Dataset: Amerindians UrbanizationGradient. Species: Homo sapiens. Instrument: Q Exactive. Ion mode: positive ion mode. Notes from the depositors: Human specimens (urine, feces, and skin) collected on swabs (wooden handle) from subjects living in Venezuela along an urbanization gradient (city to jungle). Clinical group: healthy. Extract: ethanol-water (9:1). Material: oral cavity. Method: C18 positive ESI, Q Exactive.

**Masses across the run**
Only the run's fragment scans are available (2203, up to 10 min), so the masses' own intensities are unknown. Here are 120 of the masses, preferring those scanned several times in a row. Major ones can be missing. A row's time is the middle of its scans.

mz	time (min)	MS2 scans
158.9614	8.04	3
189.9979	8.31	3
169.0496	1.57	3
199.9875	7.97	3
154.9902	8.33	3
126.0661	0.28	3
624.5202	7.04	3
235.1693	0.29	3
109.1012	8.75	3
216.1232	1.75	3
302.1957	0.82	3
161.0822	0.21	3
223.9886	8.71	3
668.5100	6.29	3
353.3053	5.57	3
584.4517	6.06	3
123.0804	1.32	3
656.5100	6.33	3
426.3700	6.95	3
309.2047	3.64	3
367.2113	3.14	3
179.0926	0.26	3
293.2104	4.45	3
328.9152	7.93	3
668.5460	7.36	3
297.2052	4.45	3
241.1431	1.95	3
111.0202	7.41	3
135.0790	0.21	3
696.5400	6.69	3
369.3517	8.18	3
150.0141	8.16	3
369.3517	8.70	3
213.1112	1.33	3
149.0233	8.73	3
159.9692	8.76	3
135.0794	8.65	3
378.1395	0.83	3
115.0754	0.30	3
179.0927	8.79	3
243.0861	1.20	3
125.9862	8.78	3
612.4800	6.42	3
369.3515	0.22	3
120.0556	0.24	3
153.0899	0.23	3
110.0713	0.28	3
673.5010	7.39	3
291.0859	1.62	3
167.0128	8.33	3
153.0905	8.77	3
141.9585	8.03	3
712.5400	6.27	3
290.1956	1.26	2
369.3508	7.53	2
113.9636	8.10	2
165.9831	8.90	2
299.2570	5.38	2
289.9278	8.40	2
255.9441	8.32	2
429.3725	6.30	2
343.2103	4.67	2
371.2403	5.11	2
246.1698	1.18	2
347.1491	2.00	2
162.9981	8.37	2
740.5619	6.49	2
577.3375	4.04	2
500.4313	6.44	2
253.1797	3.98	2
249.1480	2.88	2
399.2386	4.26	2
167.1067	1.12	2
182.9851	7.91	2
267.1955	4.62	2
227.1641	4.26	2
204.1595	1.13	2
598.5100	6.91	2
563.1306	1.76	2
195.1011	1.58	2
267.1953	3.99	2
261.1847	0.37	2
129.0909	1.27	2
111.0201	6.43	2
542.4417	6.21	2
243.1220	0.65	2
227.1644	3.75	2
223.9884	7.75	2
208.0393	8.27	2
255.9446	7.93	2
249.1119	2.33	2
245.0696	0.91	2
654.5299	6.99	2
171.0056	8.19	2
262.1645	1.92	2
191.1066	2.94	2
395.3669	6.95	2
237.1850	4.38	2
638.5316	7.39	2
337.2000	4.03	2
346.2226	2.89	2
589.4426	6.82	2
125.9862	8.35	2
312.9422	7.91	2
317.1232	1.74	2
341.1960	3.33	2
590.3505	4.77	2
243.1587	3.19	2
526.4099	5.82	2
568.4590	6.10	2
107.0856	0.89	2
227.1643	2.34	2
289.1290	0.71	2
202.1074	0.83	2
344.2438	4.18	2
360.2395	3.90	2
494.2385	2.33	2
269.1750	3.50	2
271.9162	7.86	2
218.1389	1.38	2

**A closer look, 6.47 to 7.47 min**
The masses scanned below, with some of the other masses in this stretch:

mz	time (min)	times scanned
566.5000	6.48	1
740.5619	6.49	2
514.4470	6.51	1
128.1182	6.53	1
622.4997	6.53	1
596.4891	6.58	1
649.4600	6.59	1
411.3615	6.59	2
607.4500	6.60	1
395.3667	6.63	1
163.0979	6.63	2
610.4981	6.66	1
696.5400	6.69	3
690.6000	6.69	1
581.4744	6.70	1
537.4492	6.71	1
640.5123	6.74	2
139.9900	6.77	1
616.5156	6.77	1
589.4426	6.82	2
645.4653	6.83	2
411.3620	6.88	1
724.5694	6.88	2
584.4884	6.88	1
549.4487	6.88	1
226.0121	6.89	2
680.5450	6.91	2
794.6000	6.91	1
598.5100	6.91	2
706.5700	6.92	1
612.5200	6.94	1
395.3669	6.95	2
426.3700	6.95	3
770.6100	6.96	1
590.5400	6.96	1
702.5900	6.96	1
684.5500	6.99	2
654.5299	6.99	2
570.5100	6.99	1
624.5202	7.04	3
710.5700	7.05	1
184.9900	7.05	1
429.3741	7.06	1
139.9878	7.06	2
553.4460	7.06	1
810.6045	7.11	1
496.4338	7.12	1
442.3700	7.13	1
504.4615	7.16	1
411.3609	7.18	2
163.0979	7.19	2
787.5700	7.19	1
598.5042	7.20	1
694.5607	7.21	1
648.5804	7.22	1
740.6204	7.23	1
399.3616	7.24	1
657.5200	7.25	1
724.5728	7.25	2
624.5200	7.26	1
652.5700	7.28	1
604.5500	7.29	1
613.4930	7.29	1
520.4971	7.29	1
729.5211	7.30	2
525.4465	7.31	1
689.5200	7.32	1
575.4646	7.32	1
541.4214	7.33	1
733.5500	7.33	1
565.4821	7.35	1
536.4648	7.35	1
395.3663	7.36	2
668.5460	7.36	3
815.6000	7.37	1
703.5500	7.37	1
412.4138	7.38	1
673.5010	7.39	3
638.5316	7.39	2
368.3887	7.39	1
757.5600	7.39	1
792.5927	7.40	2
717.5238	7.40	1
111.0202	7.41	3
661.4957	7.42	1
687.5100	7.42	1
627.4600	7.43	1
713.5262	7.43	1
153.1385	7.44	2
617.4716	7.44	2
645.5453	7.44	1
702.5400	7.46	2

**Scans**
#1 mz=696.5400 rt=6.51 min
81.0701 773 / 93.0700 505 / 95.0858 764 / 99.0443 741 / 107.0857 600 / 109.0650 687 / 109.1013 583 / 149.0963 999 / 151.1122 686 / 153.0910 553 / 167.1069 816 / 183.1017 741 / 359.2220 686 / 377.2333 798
Ion formula probably C40H74NO8+. This scan alone may not settle the call. Estimated probability 0.61.
Fragment ions: 377.2333 C22H33O5+; 359.2220 C22H31O4+; 183.1017 C10H15O3+; 167.1069 C10H15O2+; 153.0910 C9H13O2+; 151.1122 C10H15O+; 109.1013 C8H13+; 109.0650 C7H9O+; 107.0857 C8H11+; 99.0443 C5H7O2+; 95.0858 C7H11+; 93.0700 C7H9+; 81.0701 C6H9+

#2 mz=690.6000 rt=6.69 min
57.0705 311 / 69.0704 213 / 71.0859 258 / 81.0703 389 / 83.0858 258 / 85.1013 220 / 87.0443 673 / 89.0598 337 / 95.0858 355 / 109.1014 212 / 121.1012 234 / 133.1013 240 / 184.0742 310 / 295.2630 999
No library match. Formula: undetermined. Small ions: 109.1014 C8H13+, 95.0858 C7H11+, 89.0598 C4H9O2+, 87.0443 C4H7O2+, 85.1013 C6H13+, 83.0858 C6H11+, 81.0703 C6H9+, 71.0859 C5H11+, 69.0704 C5H9+, 57.0705 C4H9+. Commonly read as 89.0598 (polyethylene glycol unit), though other structures fit.

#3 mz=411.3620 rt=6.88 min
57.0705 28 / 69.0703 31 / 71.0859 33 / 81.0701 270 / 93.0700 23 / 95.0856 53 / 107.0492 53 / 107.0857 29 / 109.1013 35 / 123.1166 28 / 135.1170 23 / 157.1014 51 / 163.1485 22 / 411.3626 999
Ion formula C29H47O+; adduct and structure open. Estimated probability 1.00. Likely class: Steroids and steroid derivatives.
Fragment ions: 411.3626 C29H47O+ precursor; 163.1485 C12H19+; 157.1014 C12H13+; 135.1170 C10H15+; 123.1166 C9H15+; 109.1013 C8H13+; 107.0857 C8H11+; 107.0492 C7H7O+; 95.0856 C7H11+; 93.0700 C7H9+; 81.0701 C6H9+; 71.0859 C5H11+; 69.0703 C5H9+; 57.0705 C4H9+

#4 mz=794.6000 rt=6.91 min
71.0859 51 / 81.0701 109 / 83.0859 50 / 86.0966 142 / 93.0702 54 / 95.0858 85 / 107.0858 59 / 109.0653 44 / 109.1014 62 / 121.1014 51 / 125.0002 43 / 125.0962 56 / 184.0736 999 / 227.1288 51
Likely formula C46H84NO7P ([M+H]+, ion C46H85NO7P+). Estimated probability 0.85. Likely class: Glycerophospholipids. This scan alone may not settle the call.
Fragment ions: 227.1288 C12H19O4+; 184.0736 C5H15NO4P+; 125.0002 C2H6O4P+; 109.1014 C8H13+; 109.0653 C7H9O+; 107.0858 C8H11+; 95.0858 C7H11+; 93.0702 C7H9+; 86.0966 C5H12N+; 83.0859 C6H11+; 81.0701 C6H9+; 71.0859 C5H11+

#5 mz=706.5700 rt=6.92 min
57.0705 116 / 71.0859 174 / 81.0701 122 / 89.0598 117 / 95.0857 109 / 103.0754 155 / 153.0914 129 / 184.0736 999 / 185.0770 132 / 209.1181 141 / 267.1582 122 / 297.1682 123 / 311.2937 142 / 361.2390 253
ether phosphatidylcholine; PC O-31:0; C39H80NO7P; [M+H]+.
Fragment ions: 361.2390 C22H33O4+; 311.2937 C20H39O2+; 267.1582 C15H23O4+; 209.1181 C12H17O3+; 184.0736 C5H15NO4P+; 153.0914 C9H13O2+; 103.0754 C5H11O2+; 95.0857 C7H11+; 81.0701 C6H9+; 71.0859 C5H11+; 57.0705 C4H9+

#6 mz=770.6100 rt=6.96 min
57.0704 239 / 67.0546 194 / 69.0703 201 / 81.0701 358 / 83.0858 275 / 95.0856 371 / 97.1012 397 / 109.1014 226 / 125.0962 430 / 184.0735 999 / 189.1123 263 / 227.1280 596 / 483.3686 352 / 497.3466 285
Level 3: PC O-36:3 | C44H84NO7P | [M+H]+.
Fragment ions: 227.1280 C12H19O4+; 189.1123 C9H17O4+; 184.0735 C5H15NO4P+; 109.1014 C8H13+; 97.1012 C7H13+; 95.0856 C7H11+; 83.0858 C6H11+; 81.0701 C6H9+; 69.0703 C5H9+; 67.0546 C5H7+; 57.0704 C4H9+

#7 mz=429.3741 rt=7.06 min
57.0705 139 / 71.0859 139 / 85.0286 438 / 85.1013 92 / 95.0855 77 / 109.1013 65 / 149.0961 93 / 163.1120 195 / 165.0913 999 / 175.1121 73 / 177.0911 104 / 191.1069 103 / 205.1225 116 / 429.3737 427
Ion formula C29H49O2+; adduct and structure open. Estimated probability 0.99. Likely class: Prenol lipids.
Fragment ions: 429.3737 C29H49O2+ precursor; 205.1225 C13H17O2+; 191.1069 C12H15O2+; 177.0911 C11H13O2+; 175.1121 C12H15O+; 165.0913 C10H13O2+; 163.1120 C11H15O+; 109.1013 C8H13+; 95.0855 C7H11+; 85.1013 C6H13+; 85.0286 C4H5O2+; 71.0859 C5H11+; 57.0705 C4H9+
Candidates, with the chance of each: Cc1c(C)c2c(c(C)c1O)C=CC(C)(CCCC(C)CCCC(C)CCCC(C)C)O2 as [M+H]+, p=0.12; Tocopherylquinone, CC1=C(C)C(=O)C(CCC(C)(O)CCCC(C)CCCC(C)CCCC(C)C)=C(C)C1=O as [M+H-H2O]+, p=0.09; Cc1c(C)c2c(c(C)c1O)CCC(C)(CCCC(C)CCCC(C)CCCC(C)(C)O)O2 as [M+H-H2O]+, p=0.04; 13-hydroxy-alpha-tocopherol, Cc1c(C)c2c(c(C)c1O)CCC(C)(CCCC(C)CCCC(C)CCCC(C)CO)O2 as [M+H-H2O]+, p=0.03; not listed, p=0.72

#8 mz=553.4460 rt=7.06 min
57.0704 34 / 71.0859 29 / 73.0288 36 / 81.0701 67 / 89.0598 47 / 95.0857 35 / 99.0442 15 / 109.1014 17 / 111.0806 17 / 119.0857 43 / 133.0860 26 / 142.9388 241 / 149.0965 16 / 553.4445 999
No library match. Formula: undetermined. Small ions: 119.0857 C9H11+, 109.1014 C8H13+, 95.0857 C7H11+, 89.0598 C4H9O2+, 81.0701 C6H9+, 73.0288 C3H5O2+, 71.0859 C5H11+, 57.0704 C4H9+. Commonly read as 89.0598 (polyethylene glycol unit), though other structures fit.

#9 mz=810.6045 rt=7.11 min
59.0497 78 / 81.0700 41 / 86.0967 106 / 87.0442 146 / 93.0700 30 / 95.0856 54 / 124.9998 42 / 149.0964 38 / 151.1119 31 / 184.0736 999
Level 3: PC 38:4 | C46H84NO8P | [M+H]+. Only the total of carbons and double bonds is known.
Fragment ions: 184.0736 C5H15NO4P+; 124.9998 C2H6O4P+; 95.0856 C7H11+; 87.0442 C4H7O2+; 86.0967 C5H12N+; 81.0700 C6H9+; 59.0497 C3H7O+

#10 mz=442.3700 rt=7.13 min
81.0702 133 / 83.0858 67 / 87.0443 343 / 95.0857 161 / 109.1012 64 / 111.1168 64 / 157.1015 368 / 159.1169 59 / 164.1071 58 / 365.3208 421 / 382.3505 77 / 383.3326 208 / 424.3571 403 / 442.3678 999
Ion formula C29H48NO2+; adduct and structure open. Estimated probability 0.92.
Fragment ions: 442.3678 C29H48NO2+ precursor; 424.3571 C29H46NO+ (loss of H2O); 383.3326 C27H43O+ (loss of C2H5NO); 365.3208 C27H41+ (loss of C2H7NO2); 164.1071 C10H14NO+; 159.1169 C12H15+; 157.1015 C12H13+; 111.1168 C8H15+; 109.1012 C8H13+; 95.0857 C7H11+; 87.0443 C4H7O2+; 83.0858 C6H11+; 81.0702 C6H9+

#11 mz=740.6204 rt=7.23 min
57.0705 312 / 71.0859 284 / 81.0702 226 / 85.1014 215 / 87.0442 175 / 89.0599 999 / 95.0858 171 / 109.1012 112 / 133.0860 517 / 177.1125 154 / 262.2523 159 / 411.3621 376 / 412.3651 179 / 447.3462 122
Likely formula C40H82O10 ([M+NH4]+, ion C40H86NO10+). Estimated probability 0.86.
Fragment ions: 262.2523 C18H32N+; 109.1012 C8H13+; 95.0858 C7H11+; 87.0442 C4H7O2+; 85.1014 C6H13+; 81.0702 C6H9+; 71.0859 C5H11+; 57.0705 C4H9+
Candidates for C40H82O10 [M+NH4]+, with the chance of each: CCCCCCCCCCCCCCCCCCCCCCOCCOCCOCCOCCOCCOCCOCCOCCOCCO (in silico), p=0.16; not listed, p=0.84

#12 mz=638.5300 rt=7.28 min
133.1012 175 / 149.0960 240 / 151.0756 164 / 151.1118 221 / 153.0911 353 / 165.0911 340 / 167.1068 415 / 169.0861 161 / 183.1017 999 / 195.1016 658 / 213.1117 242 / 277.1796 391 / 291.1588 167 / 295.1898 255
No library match. Formula: undetermined.

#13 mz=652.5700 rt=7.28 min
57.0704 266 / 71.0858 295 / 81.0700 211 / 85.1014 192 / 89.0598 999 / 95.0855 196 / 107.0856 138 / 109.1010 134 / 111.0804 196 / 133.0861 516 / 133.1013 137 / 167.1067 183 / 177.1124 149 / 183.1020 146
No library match. Formula: undetermined. Small ions: 109.1010 C8H13+, 107.0856 C8H11+, 95.0855 C7H11+, 89.0598 C4H9O2+, 85.1014 C6H13+, 81.0700 C6H9+, 71.0858 C5H11+, 57.0704 C4H9+. Commonly read as 89.0598 (polyethylene glycol unit), though other structures fit.

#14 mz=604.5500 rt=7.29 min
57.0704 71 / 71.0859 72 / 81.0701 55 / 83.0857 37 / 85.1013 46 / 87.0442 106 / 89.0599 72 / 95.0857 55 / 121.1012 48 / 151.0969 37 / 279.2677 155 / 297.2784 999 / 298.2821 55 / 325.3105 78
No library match. Ranked ion formulas (unconfirmed): C35H74NO6+ 0.41. Small ions: 95.0857 C7H11+, 89.0599 C4H9O2+, 87.0442 C4H7O2+, 81.0701 C6H9+, 71.0859 C5H11+, 57.0704 C4H9+.

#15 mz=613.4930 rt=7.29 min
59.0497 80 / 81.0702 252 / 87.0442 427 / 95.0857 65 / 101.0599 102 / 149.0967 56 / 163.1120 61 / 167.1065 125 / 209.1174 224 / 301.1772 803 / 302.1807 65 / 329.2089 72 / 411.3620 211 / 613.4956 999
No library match. Formula: undetermined. Small ions: 95.0857 C7H11+, 87.0442 C4H7O2+, 81.0702 C6H9+, 59.0497 C3H7O+.

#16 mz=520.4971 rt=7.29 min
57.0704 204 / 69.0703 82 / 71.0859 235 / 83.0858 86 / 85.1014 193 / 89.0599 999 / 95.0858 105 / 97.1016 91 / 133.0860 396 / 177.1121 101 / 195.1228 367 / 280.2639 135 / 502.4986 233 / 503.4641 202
Tentatively 2-[2-[2-(2-docosoxyethoxy)ethoxy]ethoxy]ethanol, CCCCCCCCCCCCCCCCCCCCCCOCCOCCOCCOCCO or a related isomer (C30H62O5, [M+NH4]+). Estimated probability 0.55.
Fragment ions: 503.4641 C30H63O5+ (loss of NH3); 280.2639 C18H34NO+; 195.1228 C8H19O5+; 97.1016 C7H13+; 95.0858 C7H11+; 85.1014 C6H13+; 83.0858 C6H11+; 71.0859 C5H11+; 69.0703 C5H9+; 57.0704 C4H9+

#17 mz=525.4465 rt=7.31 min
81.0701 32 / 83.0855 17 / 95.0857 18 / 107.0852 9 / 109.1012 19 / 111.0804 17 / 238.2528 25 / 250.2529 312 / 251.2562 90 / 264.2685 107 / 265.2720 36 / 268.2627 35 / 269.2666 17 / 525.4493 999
Ion formula C30H62NaO5+; adduct and structure open. Another ion of the same compound would help confirm this.

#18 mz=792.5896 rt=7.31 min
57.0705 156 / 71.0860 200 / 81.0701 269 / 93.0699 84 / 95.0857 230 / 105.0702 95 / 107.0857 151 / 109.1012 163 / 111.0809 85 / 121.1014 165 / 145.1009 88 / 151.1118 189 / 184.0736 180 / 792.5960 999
Lipid: PC O-38:6 (C46H82NO7P, [M+H]+). Only the total of carbons and double bonds is known.
Fragment ions: 792.5960 C46H83NO7P+ precursor; 184.0736 C5H15NO4P+; 151.1118 C10H15O+; 145.1009 C11H13+; 111.0809 C7H11O+; 109.1012 C8H13+; 107.0857 C8H11+; 105.0702 C8H9+; 95.0857 C7H11+; 93.0699 C7H9+; 81.0701 C6H9+; 71.0860 C5H11+; 57.0705 C4H9+

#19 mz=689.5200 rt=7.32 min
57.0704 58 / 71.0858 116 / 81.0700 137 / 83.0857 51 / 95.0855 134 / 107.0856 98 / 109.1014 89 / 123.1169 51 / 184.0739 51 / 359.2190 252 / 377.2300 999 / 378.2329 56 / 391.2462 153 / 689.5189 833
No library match. Ranked ion formulas (unconfirmed): C37H74N2O7P+ 0.09. Small ions: 123.1169 C9H15+, 109.1014 C8H13+, 107.0856 C8H11+, 95.0855 C7H11+, 83.0857 C6H11+, 81.0700 C6H9+, 71.0858 C5H11+, 57.0704 C4H9+.

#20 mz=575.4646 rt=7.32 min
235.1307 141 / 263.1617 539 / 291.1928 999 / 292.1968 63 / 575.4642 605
Ion formula probably C34H64NaO5+. Another ion of the same compound would help confirm this. Estimated probability 0.72.
Fragment ions: 575.4642 C34H64NaO5+ precursor; 291.1928 C16H28NaO3+; 263.1617 C14H24NaO3+; 235.1307 C12H20NaO3+

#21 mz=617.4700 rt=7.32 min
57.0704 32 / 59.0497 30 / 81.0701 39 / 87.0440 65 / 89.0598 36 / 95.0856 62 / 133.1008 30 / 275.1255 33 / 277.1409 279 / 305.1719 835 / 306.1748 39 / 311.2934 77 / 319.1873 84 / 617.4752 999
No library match. Formula: undetermined. Small ions: 95.0856 C7H11+, 87.0440 C4H7O2+.

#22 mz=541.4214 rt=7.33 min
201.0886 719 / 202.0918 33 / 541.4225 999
Likely formula C30H62O5 ([M+K]+, ion C30H62KO5+). Another ion of the same compound would help confirm this. Estimated probability 0.84.
Fragment ions: 541.4225 C30H62KO5+ precursor; 201.0886 C8H18KO3+

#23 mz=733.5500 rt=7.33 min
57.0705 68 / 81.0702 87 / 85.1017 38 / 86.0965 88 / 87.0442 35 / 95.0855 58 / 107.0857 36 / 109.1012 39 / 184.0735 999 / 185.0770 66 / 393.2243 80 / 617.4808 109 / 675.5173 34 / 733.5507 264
Likely formula C39H74NO8P ([M+NH4]+, ion C39H78N2O8P+). Estimated probability 0.75. Likely class: Glycerophospholipids.
Fragment ions: 733.5507 C39H78N2O8P+ precursor; 184.0735 C5H15NO4P+; 95.0855 C7H11+; 86.0965 C5H12N+; 81.0702 C6H9+; 57.0705 C4H9+

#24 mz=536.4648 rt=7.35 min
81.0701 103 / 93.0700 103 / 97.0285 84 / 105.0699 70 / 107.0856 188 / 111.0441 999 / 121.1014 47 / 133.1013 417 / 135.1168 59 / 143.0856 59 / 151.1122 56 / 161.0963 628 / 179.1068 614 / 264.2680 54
Likely formula C33H58O4 ([M+NH4]+, ion C33H62NO4+). Estimated probability 0.75.
Fragment ions: 264.2680 C18H34N+; 179.1068 C11H15O2+; 161.0963 C11H13O+; 151.1122 C10H15O+; 143.0856 C11H11+; 135.1168 C10H15+; 111.0441 C6H7O2+; 107.0856 C8H11+; 105.0699 C8H9+; 97.0285 C5H5O2+; 93.0700 C7H9+; 81.0701 C6H9+

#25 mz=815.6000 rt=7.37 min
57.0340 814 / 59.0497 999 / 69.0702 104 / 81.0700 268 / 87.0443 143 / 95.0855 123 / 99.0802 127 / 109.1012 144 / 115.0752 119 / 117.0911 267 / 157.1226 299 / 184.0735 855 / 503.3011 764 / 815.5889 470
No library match. Formula: undetermined. Small ions: 109.1012 C8H13+, 95.0855 C7H11+, 87.0443 C4H7O2+, 81.0700 C6H9+, 69.0702 C5H9+, 59.0497 C3H7O+, 57.0340 C3H5O+.

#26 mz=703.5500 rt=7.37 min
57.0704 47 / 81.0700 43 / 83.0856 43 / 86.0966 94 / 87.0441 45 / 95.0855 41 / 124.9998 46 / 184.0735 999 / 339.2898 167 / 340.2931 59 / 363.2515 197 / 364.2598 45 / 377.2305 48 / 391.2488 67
Ion formula probably C39H77NO7P+. Estimated probability 0.86. Likely class: Glycerophospholipids. What was isolated is the M+1 isotope of that ion.

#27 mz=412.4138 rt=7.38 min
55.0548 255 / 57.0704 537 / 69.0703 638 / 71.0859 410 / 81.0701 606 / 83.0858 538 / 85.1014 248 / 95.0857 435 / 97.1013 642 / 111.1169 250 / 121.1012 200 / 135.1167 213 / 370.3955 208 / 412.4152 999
Ion formula probably C26H54NO2+. Estimated probability 0.81.
Fragment ions: 412.4152 C26H54NO2+ precursor; 135.1167 C10H15+; 111.1169 C8H15+; 97.1013 C7H13+; 95.0857 C7H11+; 85.1014 C6H13+; 83.0858 C6H11+; 81.0701 C6H9+; 71.0859 C5H11+; 69.0703 C5H9+; 57.0704 C4H9+; 55.0548 C4H7+

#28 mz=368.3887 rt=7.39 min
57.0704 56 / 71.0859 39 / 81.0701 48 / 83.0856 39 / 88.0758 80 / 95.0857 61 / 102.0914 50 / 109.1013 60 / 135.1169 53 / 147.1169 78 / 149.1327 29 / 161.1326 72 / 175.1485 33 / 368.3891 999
Tentatively tetracosanamide, CCCCCCCCCCCCCCCCCCCCCCCC(N)=O or a related isomer (C24H49NO, [M+H]+). Estimated probability 0.51. Likely class: Fatty Acyls. This scan alone may not settle the call.
Fragment ions: 368.3891 C24H50NO+ precursor; 149.1327 C11H17+; 135.1169 C10H15+; 109.1013 C8H13+; 102.0914 C5H12NO+; 95.0857 C7H11+; 88.0758 C4H10NO+; 83.0856 C6H11+; 81.0701 C6H9+; 71.0859 C5H11+; 57.0704 C4H9+
Candidates for C24H49NO [M+H]+, with the chance of each: tetracosanamide, CCCCCCCCCCCCCCCCCCCCCCCC(N)=O, p=0.34; not listed, p=0.66

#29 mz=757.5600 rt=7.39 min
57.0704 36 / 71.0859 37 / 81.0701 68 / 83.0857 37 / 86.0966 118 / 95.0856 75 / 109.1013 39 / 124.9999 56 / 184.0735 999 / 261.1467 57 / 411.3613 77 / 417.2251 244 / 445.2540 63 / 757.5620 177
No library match. Formula: undetermined. Small ions: 95.0856 C7H11+, 86.0966 C5H12N+, 81.0701 C6H9+.

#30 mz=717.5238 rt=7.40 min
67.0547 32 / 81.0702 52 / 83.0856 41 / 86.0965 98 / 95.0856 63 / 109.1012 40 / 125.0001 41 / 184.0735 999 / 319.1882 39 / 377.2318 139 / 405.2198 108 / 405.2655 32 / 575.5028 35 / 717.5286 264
Likely the lipid PE 34:2 (C39H74NO8P, [M+H]+). What was isolated is the M+1 isotope of that ion. Estimated probability 0.71.

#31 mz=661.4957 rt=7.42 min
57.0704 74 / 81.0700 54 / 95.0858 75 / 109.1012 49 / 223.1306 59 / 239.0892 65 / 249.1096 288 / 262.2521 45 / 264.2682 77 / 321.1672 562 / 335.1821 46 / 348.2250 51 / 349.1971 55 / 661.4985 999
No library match. Formula: undetermined. Small ions: 109.1012 C8H13+, 95.0858 C7H11+, 81.0700 C6H9+, 57.0704 C4H9+.

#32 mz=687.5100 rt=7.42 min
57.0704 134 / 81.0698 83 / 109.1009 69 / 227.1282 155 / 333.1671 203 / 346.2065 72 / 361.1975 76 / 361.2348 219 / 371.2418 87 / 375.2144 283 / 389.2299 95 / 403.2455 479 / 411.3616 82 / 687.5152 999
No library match. Formula: undetermined. Small ions: 109.1009 C8H13+, 81.0698 C6H9+, 57.0704 C4H9+.

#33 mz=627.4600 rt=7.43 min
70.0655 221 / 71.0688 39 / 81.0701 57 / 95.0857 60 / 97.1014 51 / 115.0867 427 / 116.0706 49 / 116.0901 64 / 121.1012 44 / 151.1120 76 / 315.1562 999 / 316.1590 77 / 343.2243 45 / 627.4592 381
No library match. Ranked ion formulas (unconfirmed): C34H63N2O8+ 0.13. Small ions: 115.0867 C5H11N2O+, 97.1014 C7H13+, 95.0857 C7H11+, 81.0701 C6H9+, 70.0655 C4H8N+. Commonly read as 70.0655 (proline immonium), though other structures fit.

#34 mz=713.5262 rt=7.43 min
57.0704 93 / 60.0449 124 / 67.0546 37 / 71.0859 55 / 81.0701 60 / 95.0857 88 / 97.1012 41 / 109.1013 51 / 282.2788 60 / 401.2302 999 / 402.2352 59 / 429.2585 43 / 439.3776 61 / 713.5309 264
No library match. Formula: undetermined. Small ions: 109.1013 C8H13+, 95.0857 C7H11+, 81.0701 C6H9+, 71.0859 C5H11+, 60.0449 C2H6NO+, 57.0704 C4H9+.

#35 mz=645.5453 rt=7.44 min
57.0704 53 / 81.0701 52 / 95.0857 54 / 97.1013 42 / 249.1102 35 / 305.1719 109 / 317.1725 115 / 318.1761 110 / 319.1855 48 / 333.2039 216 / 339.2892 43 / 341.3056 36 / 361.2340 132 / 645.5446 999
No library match. Formula: undetermined. Small ions: 97.1013 C7H13+, 95.0857 C7H11+, 81.0701 C6H9+, 57.0704 C4H9+.

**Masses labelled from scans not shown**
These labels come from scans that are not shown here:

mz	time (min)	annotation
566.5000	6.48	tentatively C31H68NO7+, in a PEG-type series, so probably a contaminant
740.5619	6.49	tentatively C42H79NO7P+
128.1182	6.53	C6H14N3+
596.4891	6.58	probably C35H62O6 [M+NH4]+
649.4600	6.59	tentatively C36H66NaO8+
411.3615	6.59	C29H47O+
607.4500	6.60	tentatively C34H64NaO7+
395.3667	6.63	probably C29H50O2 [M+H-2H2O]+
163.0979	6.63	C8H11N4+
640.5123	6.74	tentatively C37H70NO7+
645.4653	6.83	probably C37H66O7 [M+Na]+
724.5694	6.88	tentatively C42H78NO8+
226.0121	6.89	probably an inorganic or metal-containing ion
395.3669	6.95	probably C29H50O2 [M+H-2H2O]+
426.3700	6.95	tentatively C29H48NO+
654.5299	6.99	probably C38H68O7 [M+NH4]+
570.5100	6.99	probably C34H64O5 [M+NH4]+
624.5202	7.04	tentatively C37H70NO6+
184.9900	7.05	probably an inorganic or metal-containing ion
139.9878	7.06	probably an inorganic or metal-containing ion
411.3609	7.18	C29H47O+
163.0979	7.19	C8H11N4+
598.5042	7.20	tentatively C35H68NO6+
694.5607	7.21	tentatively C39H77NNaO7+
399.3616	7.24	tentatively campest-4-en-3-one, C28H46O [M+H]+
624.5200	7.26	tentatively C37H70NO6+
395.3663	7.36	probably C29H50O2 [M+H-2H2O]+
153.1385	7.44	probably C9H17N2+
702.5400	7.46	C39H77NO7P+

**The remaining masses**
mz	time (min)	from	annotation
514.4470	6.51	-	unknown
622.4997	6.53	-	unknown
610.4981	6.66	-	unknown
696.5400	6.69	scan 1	tentatively C40H74NO8+
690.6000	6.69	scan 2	unknown
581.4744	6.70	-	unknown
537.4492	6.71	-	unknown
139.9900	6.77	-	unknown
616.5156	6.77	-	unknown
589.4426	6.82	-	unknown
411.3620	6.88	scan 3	C29H47O+
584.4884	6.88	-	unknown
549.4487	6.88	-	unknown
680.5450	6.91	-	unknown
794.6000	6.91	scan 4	probably C46H84NO7P [M+H]+
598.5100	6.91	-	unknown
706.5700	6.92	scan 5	PC O-31:0, C39H80NO7P [M+H]+
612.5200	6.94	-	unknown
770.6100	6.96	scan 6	PC O-36:3, C44H84NO7P [M+H]+
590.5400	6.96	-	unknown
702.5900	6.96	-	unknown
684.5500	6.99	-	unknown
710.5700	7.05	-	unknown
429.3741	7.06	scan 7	C29H49O2+
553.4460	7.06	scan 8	unknown
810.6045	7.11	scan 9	PC 38:4, C46H84NO8P [M+H]+
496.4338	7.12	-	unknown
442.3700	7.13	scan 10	C29H48NO2+
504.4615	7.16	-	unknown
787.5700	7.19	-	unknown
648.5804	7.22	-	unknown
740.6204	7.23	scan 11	probably C40H82O10 [M+NH4]+
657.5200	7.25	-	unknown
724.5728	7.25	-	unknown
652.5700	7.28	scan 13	unknown
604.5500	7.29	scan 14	unknown
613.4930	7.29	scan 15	unknown
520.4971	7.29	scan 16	tentatively 2-[2-[2-(2-docosoxyethoxy)ethoxy]ethoxy]ethanol or an isomer, C30H62O5 [M+NH4]+, usually a lab contaminant
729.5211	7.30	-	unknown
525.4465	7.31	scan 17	probably C30H62NaO5+
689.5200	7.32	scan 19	unknown
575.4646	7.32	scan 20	tentatively C34H64NaO5+
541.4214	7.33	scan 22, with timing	probably C30H62O5 [M+K]+, though it may just be [M+Na]+ of the molecule that gives 536.4648 (C33H58O4)
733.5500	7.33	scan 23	probably C39H74NO8P [M+NH4]+
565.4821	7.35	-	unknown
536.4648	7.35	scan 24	probably C33H58O4 [M+NH4]+
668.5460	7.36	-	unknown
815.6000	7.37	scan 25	unknown
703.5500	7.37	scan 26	perhaps an isotope peak of C39H77NO7P+
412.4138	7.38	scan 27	tentatively C26H54NO2+
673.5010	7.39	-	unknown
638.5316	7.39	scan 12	unknown
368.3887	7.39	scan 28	tentatively tetracosanamide or an isomer, C24H49NO [M+H]+, usually a lab contaminant
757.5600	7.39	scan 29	unknown
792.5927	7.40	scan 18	PC O-38:6, C46H82NO7P [M+H]+
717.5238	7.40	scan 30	perhaps an isotope peak of C39H75NO8P+
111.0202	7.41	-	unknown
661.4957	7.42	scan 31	unknown
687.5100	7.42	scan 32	unknown
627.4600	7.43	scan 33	unknown
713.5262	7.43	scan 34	unknown
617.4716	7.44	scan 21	unknown
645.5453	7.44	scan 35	unknown